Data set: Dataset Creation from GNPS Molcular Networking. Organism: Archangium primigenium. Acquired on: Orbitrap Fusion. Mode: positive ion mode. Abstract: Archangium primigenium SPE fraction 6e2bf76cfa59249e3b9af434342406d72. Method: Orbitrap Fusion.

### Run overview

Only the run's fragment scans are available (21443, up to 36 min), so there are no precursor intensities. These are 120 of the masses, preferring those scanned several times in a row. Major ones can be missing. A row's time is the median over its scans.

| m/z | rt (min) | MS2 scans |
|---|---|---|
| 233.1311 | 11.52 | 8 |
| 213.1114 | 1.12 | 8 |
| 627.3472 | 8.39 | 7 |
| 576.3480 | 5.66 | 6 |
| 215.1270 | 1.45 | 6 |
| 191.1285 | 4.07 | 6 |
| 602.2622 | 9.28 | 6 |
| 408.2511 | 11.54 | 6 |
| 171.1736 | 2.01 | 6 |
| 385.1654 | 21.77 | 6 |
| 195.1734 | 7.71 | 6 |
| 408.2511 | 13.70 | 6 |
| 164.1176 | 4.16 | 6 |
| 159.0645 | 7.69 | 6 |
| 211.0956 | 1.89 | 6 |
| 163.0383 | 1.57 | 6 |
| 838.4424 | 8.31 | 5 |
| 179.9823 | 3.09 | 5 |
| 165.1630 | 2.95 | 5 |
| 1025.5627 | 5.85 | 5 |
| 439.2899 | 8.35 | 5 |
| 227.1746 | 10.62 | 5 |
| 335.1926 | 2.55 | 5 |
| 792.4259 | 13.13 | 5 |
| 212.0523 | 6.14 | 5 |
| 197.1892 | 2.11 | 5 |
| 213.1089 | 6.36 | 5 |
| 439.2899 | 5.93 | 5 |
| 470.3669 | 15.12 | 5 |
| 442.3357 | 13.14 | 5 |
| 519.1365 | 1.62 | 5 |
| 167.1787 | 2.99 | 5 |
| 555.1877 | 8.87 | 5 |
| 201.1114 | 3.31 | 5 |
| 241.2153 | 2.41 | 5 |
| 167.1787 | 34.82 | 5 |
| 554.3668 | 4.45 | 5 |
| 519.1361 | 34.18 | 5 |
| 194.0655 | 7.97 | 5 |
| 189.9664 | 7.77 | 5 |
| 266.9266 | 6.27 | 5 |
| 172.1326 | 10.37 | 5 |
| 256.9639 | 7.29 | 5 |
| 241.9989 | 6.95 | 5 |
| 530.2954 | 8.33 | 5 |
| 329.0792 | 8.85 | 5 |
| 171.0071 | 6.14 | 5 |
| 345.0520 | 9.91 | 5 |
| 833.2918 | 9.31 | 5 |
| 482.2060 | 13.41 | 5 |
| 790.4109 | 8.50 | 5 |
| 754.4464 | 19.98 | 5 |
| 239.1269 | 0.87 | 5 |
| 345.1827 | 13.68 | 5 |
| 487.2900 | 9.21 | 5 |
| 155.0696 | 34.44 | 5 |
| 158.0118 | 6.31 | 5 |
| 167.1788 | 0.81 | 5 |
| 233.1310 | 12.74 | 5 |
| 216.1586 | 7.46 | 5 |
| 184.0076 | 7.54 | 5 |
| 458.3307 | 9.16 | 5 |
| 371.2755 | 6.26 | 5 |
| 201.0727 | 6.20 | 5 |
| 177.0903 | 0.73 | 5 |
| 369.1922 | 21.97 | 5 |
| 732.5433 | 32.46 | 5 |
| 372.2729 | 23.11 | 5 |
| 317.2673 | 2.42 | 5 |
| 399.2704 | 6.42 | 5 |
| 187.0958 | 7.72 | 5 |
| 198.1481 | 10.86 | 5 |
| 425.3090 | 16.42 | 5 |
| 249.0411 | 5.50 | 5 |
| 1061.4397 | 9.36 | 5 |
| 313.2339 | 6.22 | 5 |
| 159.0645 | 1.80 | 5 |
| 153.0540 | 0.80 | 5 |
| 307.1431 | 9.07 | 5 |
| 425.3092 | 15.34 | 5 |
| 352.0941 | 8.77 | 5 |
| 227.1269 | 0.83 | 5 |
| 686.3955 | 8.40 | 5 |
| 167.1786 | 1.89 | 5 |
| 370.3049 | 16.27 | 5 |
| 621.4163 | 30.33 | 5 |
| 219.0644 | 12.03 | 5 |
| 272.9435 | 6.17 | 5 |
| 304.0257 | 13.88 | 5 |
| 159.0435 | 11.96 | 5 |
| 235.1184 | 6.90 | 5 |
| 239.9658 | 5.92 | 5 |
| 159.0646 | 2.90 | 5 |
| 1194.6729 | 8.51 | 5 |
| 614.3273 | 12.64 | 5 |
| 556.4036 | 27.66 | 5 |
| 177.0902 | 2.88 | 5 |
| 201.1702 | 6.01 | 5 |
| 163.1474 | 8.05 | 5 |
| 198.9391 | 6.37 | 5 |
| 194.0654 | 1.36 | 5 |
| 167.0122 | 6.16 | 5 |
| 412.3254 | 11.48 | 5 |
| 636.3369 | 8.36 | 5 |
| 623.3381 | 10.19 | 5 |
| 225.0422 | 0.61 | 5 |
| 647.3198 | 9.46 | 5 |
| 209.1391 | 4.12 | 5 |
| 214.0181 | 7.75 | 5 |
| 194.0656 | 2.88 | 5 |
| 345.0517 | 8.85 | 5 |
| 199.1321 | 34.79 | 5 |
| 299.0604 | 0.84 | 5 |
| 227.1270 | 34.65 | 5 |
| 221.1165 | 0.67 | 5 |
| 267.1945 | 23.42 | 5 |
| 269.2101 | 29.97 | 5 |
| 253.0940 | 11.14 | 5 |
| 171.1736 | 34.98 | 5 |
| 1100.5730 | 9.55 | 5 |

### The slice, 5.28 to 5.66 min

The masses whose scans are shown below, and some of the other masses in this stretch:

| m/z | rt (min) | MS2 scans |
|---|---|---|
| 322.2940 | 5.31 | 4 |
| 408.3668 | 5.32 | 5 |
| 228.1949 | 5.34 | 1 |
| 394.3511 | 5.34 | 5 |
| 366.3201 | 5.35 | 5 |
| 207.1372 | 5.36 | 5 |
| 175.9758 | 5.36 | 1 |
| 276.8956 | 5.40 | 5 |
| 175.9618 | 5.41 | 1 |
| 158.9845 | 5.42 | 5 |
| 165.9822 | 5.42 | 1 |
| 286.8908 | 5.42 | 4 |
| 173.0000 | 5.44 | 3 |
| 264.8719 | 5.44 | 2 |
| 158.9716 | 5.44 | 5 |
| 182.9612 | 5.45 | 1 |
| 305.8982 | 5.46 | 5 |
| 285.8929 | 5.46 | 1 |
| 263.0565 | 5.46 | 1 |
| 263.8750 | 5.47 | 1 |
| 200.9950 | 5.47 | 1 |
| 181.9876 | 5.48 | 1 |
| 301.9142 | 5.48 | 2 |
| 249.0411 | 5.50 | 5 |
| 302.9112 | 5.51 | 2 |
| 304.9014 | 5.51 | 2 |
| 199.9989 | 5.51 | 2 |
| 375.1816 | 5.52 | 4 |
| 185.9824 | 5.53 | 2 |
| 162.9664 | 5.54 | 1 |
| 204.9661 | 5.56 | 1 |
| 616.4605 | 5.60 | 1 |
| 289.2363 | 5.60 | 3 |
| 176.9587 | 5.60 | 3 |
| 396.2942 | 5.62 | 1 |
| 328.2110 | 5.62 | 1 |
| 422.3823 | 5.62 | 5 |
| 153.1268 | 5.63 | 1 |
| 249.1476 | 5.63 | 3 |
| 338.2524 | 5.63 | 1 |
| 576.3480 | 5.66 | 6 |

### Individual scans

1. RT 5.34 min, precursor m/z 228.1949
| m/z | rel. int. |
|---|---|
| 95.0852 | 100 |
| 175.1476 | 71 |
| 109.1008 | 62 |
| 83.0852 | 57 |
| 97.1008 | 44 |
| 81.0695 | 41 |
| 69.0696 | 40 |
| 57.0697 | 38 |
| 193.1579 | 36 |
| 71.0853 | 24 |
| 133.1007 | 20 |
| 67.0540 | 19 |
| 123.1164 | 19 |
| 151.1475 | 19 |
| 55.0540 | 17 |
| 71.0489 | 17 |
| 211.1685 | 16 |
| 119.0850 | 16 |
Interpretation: Composition C13H26NO2+; not identified further.
Annotated peaks:
55.0540: C4H7+
57.0697: C4H9+
67.0540: C5H7+
69.0696: C5H9+
71.0489: C4H7O+
71.0853: C5H11+
81.0695: C6H9+
83.0852: C6H11+
95.0852: C7H11+
97.1008: C7H13+
109.1008: C8H13+
119.0850: C9H11+
123.1164: C9H15+
133.1007: C10H13+
151.1475: C11H19+ loss of C2H7NO2
175.1476: C13H19+ loss of 2 H2O + NH3
193.1579: C13H21O+ loss of H2O + NH3
211.1685: C13H23O2+ loss of NH3

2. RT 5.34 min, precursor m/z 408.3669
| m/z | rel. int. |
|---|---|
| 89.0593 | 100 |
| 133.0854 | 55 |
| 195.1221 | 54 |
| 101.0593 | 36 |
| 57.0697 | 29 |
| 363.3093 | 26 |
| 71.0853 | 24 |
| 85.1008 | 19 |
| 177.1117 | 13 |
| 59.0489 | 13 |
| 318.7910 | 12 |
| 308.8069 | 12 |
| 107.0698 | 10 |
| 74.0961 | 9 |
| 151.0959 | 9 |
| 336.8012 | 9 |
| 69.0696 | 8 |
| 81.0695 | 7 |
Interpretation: C22H50NO5+; most likely C22H46O5 as [M+NH4]+. No structure assigned.
Annotated peaks:
57.0697: C4H9+
59.0489: C3H7O+
69.0696: C5H9+
71.0853: C5H11+
81.0695: C6H9+
85.1008: C6H13+
101.0593: C5H9O2+
107.0698: C4H11O3+
151.0959: C6H15O4+
195.1221: C8H19O5+
363.3093: C20H43O5+ loss of C2H7N
Chance of each structure for C22H46O5 [M+NH4]+:
46% 2-[2-[2-(2-tetradecoxyethoxy)ethoxy]ethoxy]ethanol, CCCCCCCCCCCCCCOCCOCCOCCOCCO
54% something else

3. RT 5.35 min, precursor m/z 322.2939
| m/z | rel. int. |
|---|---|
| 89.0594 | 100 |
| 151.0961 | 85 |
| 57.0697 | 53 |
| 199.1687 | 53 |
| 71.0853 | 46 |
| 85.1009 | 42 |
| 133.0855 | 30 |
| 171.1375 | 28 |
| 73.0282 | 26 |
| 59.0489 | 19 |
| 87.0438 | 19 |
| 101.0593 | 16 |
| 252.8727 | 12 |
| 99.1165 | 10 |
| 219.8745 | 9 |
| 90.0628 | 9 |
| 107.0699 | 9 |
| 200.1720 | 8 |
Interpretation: Tentatively 2-[2-(2-undecoxyethoxy)ethoxy]ethanol, CCCCCCCCCCCOCCOCCOCCO or a related isomer (C17H36O4, [M+NH4]+).
Annotated peaks:
57.0697: C4H9+
59.0489: C3H7O+
71.0853: C5H11+
73.0282: C3H5O2+
85.1009: C6H13+
87.0438: C4H7O2+
99.1165: C7H15+
101.0593: C5H9O2+
107.0699: C4H11O3+
151.0961: C6H15O4+
171.1375: C10H19O2+

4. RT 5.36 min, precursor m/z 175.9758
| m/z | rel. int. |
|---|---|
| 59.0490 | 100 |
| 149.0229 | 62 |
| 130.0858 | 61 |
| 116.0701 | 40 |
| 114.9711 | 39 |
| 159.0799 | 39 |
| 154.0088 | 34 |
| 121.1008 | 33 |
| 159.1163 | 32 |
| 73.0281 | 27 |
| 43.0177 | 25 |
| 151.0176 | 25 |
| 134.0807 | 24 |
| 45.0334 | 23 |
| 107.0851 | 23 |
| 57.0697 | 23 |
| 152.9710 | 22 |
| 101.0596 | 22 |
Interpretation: Low-mass fragments fit 43.0177 C2H3O+. No formula scored well. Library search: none.

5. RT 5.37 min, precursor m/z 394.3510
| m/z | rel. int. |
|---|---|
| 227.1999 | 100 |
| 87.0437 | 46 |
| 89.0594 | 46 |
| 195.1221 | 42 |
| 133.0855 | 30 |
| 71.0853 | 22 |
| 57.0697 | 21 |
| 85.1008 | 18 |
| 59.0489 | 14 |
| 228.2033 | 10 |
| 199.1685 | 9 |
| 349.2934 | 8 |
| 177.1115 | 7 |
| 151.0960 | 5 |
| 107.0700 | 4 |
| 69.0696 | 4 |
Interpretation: Best ion formula, uncertain: C21H48NO5+.
Annotated peaks:
57.0697: C4H9+
59.0489: C3H7O+
69.0696: C5H9+
71.0853: C5H11+
85.1008: C6H13+
87.0437: C4H7O2+
107.0700: C4H11O3+
151.0960: C6H15O4+
195.1221: C8H19O5+
199.1685: C12H23O2+
349.2934: C19H41O5+ loss of C2H7N

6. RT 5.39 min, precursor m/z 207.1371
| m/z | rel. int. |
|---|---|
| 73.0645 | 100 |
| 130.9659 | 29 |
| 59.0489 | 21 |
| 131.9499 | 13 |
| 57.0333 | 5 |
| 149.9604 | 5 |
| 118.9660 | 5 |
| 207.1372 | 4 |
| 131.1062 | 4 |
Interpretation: Best ion formula, uncertain: C13H19O2+.
Annotated peaks:
57.0333: C3H5O+
59.0489: C3H7O+
73.0645: C4H9O+
131.1062: C7H15O2+ loss of C6H4
207.1372: C13H19O2+ (precursor)

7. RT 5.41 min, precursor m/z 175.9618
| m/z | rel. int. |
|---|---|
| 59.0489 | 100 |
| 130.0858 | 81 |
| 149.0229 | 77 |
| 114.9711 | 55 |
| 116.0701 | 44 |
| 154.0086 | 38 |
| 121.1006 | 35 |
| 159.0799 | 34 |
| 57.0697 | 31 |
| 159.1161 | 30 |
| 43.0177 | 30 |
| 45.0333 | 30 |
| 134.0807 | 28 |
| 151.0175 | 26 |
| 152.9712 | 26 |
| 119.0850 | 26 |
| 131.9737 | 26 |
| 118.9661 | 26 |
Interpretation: No formula scored well. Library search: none.

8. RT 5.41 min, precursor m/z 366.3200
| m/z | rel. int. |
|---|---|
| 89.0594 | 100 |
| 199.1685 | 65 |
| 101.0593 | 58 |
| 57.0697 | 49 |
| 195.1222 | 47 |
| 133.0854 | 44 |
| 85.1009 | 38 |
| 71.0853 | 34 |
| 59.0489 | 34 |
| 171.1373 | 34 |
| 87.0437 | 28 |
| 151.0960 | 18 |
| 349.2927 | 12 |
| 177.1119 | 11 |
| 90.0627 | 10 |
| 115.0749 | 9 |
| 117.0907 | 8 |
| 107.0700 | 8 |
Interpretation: Tentatively 2-[2-[2-(2-undecoxyethoxy)ethoxy]ethoxy]ethanol, CCCCCCCCCCCOCCOCCOCCOCCO or a related isomer (C19H40O5, [M+NH4]+).
Annotated peaks:
57.0697: C4H9+
59.0489: C3H7O+
71.0853: C5H11+
85.1009: C6H13+
87.0437: C4H7O2+
101.0593: C5H9O2+
107.0700: C4H11O3+
115.0749: C6H11O2+
117.0907: C6H13O2+
151.0960: C6H15O4+
171.1373: C10H19O2+
195.1222: C8H19O5+
199.1685: C12H23O2+
349.2927: C19H41O5+ loss of NH3
Chance of each structure for C19H40O5 [M+NH4]+:
14% 2-[2-[2-(2-undecoxyethoxy)ethoxy]ethoxy]ethanol, CCCCCCCCCCCOCCOCCOCCOCCO
86% something else

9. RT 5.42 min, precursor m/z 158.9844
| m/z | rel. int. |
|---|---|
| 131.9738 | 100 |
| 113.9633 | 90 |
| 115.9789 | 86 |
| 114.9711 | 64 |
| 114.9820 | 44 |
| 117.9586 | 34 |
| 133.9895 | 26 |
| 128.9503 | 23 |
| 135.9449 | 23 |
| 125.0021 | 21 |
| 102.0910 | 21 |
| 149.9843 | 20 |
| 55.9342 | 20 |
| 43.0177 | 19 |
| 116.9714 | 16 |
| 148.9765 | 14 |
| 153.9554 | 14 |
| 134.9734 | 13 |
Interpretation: Reads as inorganic or metal-containing ion.

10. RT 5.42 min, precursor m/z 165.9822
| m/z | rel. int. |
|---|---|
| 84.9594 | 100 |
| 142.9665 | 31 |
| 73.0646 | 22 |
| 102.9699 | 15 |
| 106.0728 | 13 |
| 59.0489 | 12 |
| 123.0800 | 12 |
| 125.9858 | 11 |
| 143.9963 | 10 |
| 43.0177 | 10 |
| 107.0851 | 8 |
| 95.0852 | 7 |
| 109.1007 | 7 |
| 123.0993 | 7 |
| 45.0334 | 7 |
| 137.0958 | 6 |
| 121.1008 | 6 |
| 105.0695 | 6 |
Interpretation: Low-mass fragments fit 43.0177 C2H3O+. No formula scored well. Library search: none.

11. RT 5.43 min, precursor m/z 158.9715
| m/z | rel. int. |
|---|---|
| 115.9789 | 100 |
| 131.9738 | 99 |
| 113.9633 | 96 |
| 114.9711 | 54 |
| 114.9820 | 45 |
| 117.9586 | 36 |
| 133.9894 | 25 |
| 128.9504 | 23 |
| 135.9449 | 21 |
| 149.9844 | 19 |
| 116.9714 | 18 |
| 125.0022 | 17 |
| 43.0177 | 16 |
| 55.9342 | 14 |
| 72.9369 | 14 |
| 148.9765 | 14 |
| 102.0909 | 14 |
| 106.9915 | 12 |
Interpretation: Reads as inorganic or metal-containing ion.

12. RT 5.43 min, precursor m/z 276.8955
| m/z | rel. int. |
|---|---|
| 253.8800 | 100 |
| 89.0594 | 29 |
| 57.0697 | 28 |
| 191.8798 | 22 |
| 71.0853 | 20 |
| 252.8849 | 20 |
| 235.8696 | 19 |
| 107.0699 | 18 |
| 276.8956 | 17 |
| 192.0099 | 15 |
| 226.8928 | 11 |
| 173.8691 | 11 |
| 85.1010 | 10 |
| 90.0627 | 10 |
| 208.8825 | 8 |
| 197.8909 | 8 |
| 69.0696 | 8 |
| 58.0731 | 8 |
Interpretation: Low-mass fragments fit 71.0853 C5H11+, 69.0696 C5H9+, 57.0697 C4H9+. No formula scored well. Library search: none.

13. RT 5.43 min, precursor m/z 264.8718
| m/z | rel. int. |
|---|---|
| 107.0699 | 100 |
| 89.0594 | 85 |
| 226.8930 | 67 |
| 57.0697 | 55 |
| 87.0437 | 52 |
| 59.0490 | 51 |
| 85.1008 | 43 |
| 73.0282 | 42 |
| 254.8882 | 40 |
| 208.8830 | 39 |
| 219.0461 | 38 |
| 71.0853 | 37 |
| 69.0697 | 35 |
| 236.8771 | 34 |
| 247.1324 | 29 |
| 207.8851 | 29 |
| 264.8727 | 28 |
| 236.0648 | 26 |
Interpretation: Precursor loses CO to 236.8771. Low-mass fragments fit 59.0490 C3H7O+, 57.0697 C4H9+. No formula scored well. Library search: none.

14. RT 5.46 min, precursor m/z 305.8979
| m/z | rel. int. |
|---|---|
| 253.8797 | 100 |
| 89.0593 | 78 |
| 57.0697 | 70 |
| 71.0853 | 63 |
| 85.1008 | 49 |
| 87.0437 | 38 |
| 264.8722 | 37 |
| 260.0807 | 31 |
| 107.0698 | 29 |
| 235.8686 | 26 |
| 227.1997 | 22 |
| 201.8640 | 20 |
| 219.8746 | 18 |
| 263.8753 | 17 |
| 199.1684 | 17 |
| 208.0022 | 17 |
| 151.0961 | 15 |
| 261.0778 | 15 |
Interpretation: Low-mass fragments fit 89.0593 C4H9O2+, 87.0437 C4H7O2+, 85.1008 C6H13+, 71.0853 C5H11+, 57.0697 C4H9+. No formula scored well. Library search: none.

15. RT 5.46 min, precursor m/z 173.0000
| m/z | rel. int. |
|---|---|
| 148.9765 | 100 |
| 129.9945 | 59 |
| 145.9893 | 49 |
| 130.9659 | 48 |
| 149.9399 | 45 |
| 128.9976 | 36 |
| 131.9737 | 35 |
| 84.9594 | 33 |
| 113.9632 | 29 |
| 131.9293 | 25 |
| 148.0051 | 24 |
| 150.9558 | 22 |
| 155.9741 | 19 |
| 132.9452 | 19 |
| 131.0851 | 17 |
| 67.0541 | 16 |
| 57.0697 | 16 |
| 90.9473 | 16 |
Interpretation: Probably not a sample metabolite as such: iron adduct ion, FeC4H9N2O2+.

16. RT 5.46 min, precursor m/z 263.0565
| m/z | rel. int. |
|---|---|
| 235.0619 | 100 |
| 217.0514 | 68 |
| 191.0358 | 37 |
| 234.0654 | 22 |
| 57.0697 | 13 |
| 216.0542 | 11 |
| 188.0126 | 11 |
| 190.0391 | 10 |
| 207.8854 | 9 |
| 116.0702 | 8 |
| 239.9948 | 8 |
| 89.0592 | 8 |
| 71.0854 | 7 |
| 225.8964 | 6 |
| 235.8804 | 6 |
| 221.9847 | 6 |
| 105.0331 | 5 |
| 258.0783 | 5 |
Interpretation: Reads as metal adduct ion.

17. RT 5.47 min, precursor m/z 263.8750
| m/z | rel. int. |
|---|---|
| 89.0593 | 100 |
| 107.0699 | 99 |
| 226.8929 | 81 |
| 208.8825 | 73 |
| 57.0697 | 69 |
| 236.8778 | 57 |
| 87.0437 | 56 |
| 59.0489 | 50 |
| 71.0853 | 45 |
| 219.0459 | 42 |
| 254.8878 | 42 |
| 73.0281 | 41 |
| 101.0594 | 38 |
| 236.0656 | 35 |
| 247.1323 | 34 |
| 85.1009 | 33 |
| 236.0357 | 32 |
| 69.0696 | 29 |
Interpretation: Low-mass fragments fit 59.0489 C3H7O+, 57.0697 C4H9+. No formula scored well. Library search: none.

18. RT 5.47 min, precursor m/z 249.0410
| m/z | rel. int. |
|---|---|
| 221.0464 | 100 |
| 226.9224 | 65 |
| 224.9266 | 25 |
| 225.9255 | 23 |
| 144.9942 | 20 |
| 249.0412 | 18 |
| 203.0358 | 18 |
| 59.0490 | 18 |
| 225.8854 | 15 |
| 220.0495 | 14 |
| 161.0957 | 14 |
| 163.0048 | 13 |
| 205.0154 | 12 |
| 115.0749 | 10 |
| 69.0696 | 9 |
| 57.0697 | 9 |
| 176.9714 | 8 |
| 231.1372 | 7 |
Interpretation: Precursor loses CO to 221.0464, CH2O2 to 203.0358. Low-mass fragments fit 115.0749 C6H11O2+, 69.0696 C5H9+, 59.0490 C3H7O+, 57.0697 C4H9+. No formula scored well. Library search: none.

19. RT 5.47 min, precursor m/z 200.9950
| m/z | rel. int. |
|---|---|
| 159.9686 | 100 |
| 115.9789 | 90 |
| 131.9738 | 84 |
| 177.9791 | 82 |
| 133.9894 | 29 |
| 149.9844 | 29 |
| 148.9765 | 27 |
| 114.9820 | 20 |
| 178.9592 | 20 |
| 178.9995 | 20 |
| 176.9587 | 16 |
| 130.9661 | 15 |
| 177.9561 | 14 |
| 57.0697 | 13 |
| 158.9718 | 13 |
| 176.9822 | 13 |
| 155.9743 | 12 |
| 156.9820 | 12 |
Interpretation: Reads as inorganic or metal-containing ion.

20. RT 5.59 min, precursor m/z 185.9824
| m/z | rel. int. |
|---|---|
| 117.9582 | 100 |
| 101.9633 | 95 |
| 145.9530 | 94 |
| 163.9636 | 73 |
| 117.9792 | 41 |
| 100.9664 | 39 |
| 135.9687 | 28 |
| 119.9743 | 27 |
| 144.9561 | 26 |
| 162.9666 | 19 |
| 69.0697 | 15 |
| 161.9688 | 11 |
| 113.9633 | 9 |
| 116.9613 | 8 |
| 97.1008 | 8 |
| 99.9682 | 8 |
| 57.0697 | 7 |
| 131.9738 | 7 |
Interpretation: Reads as inorganic or metal-containing ion.

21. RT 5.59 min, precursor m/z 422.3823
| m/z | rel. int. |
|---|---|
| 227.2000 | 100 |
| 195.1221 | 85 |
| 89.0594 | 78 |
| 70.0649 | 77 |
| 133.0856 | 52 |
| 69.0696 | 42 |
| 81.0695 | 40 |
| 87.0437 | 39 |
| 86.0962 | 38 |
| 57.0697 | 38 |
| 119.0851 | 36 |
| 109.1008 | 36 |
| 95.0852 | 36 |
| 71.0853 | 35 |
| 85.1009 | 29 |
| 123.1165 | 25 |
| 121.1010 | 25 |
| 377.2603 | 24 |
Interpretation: Best ion formula, uncertain: C23H52NO5+. This spectrum alone may not be enough to confirm it.
Annotated peaks:
57.0697: C4H9+
69.0696: C5H9+
71.0853: C5H11+
81.0695: C6H9+
85.1009: C6H13+
87.0437: C4H7O2+
95.0852: C7H11+
109.1008: C8H13+
119.0851: C9H11+
121.1010: C9H13+
123.1165: C9H15+
195.1221: C8H19O5+
227.2000: C14H27O2+

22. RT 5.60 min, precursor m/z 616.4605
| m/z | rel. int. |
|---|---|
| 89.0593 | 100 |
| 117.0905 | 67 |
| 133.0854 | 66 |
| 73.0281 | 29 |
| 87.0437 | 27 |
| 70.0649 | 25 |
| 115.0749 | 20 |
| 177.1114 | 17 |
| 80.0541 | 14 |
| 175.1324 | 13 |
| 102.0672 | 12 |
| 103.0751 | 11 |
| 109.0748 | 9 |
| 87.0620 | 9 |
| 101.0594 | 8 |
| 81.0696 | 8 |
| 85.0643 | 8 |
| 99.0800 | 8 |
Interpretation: Best ion formula, uncertain: C30H66NO11+.
Annotated peaks:
73.0281: C3H5O2+
81.0696: C6H9+
85.0643: C5H9O+
87.0437: C4H7O2+
89.0593: C4H9O2+
99.0800: C6H11O+
101.0594: C5H9O2+
103.0751: C5H11O2+
115.0749: C6H11O2+
117.0905: C6H13O2+
133.0854: C6H13O3+
175.1324: C9H19O3+
177.1114: C8H17O4+

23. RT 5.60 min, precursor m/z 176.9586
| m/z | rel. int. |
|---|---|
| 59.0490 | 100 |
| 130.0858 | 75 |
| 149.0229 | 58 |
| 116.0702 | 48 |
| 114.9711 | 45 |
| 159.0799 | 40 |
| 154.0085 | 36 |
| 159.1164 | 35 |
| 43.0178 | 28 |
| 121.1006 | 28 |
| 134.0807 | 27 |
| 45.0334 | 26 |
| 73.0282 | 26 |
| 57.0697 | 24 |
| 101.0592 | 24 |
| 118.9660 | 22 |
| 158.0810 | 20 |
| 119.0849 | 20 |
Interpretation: No formula scored well. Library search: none.

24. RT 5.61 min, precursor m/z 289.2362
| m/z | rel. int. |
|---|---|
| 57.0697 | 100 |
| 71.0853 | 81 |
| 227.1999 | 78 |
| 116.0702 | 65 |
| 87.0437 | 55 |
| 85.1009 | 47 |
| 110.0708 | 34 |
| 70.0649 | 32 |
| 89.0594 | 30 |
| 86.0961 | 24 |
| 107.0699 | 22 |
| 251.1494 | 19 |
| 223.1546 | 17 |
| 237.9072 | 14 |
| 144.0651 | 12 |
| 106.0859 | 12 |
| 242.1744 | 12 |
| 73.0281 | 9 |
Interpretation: Low-mass fragments fit 110.0708 C5H8N3+, 107.0699 C4H11O3+, 89.0594 C4H9O2+, 87.0437 C4H7O2+, 86.0961 C5H12N+, 85.1009 C6H13+, 73.0281 C3H5O2+, 71.0853 C5H11+, 70.0649 C4H8N+, 57.0697 C4H9+. No formula scored well. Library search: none.

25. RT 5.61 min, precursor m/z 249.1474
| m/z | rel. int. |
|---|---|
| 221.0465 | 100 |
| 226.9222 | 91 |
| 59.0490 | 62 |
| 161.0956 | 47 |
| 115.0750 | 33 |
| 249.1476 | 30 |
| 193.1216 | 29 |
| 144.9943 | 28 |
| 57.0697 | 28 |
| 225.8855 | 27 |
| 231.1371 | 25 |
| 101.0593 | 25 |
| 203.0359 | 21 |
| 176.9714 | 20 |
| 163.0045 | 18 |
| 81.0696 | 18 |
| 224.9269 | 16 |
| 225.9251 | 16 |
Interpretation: C15H21O3+; most likely C15H20O3 as [M+H]+. No structure assigned.
Annotated peaks:
57.0697: C4H9+
59.0490: C3H7O+
81.0696: C6H9+
101.0593: C5H9O2+
115.0750: C6H11O2+
161.0956: C11H13O+ loss of C4H8O2
193.1216: C12H17O2+ loss of C3H4O
231.1371: C15H19O2+ loss of H2O
249.1476: C15H21O3+ (precursor)

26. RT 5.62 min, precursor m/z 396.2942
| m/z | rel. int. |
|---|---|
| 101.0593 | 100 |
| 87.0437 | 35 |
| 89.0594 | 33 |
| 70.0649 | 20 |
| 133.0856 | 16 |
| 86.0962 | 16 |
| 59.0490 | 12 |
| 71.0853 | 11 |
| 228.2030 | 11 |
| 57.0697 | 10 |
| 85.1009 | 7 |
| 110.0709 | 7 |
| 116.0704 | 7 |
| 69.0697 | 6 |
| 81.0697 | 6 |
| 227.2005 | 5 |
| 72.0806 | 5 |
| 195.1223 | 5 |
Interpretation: C19H42NO7+; most likely C19H38O7 as [M+NH4]+. No structure assigned.
Annotated peaks:
57.0697: C4H9+
59.0490: C3H7O+
69.0697: C5H9+
71.0853: C5H11+
81.0697: C6H9+
85.1009: C6H13+
87.0437: C4H7O2+
89.0594: C4H9O2+
101.0593: C5H9O2+
133.0856: C6H13O3+
195.1223: C8H19O5+

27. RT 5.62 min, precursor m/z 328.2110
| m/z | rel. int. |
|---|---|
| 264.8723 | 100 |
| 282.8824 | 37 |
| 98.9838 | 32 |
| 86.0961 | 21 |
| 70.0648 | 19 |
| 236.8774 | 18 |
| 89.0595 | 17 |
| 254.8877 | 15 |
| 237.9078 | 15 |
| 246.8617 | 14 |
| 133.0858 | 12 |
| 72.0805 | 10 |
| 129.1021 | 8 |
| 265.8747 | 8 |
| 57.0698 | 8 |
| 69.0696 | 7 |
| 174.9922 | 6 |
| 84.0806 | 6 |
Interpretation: Low-mass fragments fit 133.0858 C6H13O3+, 129.1021 C6H13N2O+, 89.0595 C4H9O2+, 86.0961 C5H12N+, 84.0806 C5H10N+, 72.0805 C4H10N+, 70.0648 C4H8N+, 69.0696 C5H9+, 57.0698 C4H9+. No formula scored well. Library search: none.

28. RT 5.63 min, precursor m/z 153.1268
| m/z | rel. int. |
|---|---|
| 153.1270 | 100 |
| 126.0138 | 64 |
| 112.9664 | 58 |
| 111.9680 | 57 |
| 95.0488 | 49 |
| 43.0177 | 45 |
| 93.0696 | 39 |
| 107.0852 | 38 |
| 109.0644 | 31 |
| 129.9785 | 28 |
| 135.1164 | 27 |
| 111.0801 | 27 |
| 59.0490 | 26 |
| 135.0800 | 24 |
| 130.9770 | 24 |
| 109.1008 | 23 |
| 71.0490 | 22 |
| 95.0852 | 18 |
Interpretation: C10H17O+; most likely C10H16O as [M+H]+. No structure assigned.
Annotated peaks:
43.0177: C2H3O+
59.0490: C3H7O+ loss of C7H10
71.0490: C4H7O+ loss of C6H10
93.0696: C7H9+ loss of C3H8O
95.0488: C6H7O+ loss of C4H10
95.0852: C7H11+ loss of C3H6O
107.0852: C8H11+ loss of C2H6O
109.0644: C7H9O+ loss of C3H8
109.1008: C8H13+ loss of C2H4O
111.0801: C7H11O+ loss of C3H6
135.1164: C10H15+ loss of H2O
153.1270: C10H17O+ (precursor)

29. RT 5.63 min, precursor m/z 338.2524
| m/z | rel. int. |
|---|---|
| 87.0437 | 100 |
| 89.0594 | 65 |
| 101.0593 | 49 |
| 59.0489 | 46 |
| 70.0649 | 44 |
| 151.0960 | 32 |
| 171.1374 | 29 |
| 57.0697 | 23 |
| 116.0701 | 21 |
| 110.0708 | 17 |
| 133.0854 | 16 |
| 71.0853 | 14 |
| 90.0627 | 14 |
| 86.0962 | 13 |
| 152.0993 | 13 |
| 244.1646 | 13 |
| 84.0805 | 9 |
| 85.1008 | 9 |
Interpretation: Composition C16H36NO6+; not identified further.
Annotated peaks:
57.0697: C4H9+
59.0489: C3H7O+
71.0853: C5H11+
85.1008: C6H13+
87.0437: C4H7O2+
89.0594: C4H9O2+
101.0593: C5H9O2+
133.0854: C6H13O3+
151.0960: C6H15O4+
171.1374: C10H19O2+

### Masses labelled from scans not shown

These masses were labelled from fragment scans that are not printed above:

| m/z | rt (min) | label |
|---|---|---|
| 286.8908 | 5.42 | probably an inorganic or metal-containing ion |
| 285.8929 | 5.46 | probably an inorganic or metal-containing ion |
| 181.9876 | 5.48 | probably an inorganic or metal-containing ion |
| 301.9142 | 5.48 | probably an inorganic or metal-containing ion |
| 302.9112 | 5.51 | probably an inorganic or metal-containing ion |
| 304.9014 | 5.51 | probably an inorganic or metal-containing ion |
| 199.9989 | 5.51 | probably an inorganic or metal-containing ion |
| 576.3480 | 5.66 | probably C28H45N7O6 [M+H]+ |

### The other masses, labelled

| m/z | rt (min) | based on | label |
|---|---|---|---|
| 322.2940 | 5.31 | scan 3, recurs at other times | tentatively 2-[2-(2-undecoxyethoxy)ethoxy]ethanol or an isomer, C17H36O4 [M+NH4]+, usually a lab contaminant (perhaps background, or a peak's tail) |
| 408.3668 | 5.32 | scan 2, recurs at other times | probably C22H46O5 [M+NH4]+ (perhaps background, or a peak's tail) |
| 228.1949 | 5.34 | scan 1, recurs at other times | C13H26NO2+ (perhaps background, or a peak's tail) |
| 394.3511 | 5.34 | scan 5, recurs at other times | tentatively C21H48NO5+ (perhaps background, or a peak's tail) |
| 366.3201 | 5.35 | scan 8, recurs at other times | tentatively 2-[2-[2-(2-undecoxyethoxy)ethoxy]ethoxy]ethanol or an isomer, C19H40O5 [M+NH4]+, usually a lab contaminant (perhaps background, or a peak's tail) |
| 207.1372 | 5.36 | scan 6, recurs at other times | tentatively C13H19O2+ (perhaps background, or a peak's tail) |
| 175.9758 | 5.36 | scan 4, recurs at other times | unlabelled (perhaps background, or a peak's tail) |
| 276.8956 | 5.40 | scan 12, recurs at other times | unlabelled (perhaps background, or a peak's tail) |
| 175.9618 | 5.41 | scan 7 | unlabelled |
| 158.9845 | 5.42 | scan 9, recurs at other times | probably an inorganic or metal-containing ion (perhaps background, or a peak's tail) |
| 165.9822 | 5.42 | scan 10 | unlabelled |
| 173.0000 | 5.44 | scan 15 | probably an iron adduct ion |
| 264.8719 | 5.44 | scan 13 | unlabelled |
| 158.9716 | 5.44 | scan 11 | probably an inorganic or metal-containing ion |
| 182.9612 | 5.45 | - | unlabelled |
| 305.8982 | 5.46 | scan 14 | unlabelled |
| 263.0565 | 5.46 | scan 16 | probably a metal adduct ion |
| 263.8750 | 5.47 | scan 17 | unlabelled |
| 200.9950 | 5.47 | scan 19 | probably an inorganic or metal-containing ion |
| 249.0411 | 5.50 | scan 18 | unlabelled |
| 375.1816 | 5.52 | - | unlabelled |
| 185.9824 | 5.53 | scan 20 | probably an inorganic or metal-containing ion |
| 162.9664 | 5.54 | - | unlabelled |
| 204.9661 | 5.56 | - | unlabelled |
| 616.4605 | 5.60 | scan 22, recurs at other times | tentatively C30H66NO11+ (perhaps background, or a peak's tail) |
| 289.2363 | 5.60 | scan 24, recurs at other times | unlabelled (perhaps background, or a peak's tail) |
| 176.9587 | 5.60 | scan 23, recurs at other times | unlabelled (perhaps background, or a peak's tail) |
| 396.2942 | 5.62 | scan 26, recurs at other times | probably C19H38O7 [M+NH4]+ (perhaps background, or a peak's tail) |
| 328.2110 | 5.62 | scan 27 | unlabelled |
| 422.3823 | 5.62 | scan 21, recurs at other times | tentatively C23H52NO5+ (perhaps background, or a peak's tail) |
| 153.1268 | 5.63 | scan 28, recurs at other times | probably C10H16O [M+H]+ (perhaps background, or a peak's tail) |
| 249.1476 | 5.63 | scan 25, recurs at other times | probably C15H20O3 [M+H]+ (perhaps background, or a peak's tail) |
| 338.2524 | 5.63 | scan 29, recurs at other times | C16H36NO6+ (perhaps background, or a peak's tail) |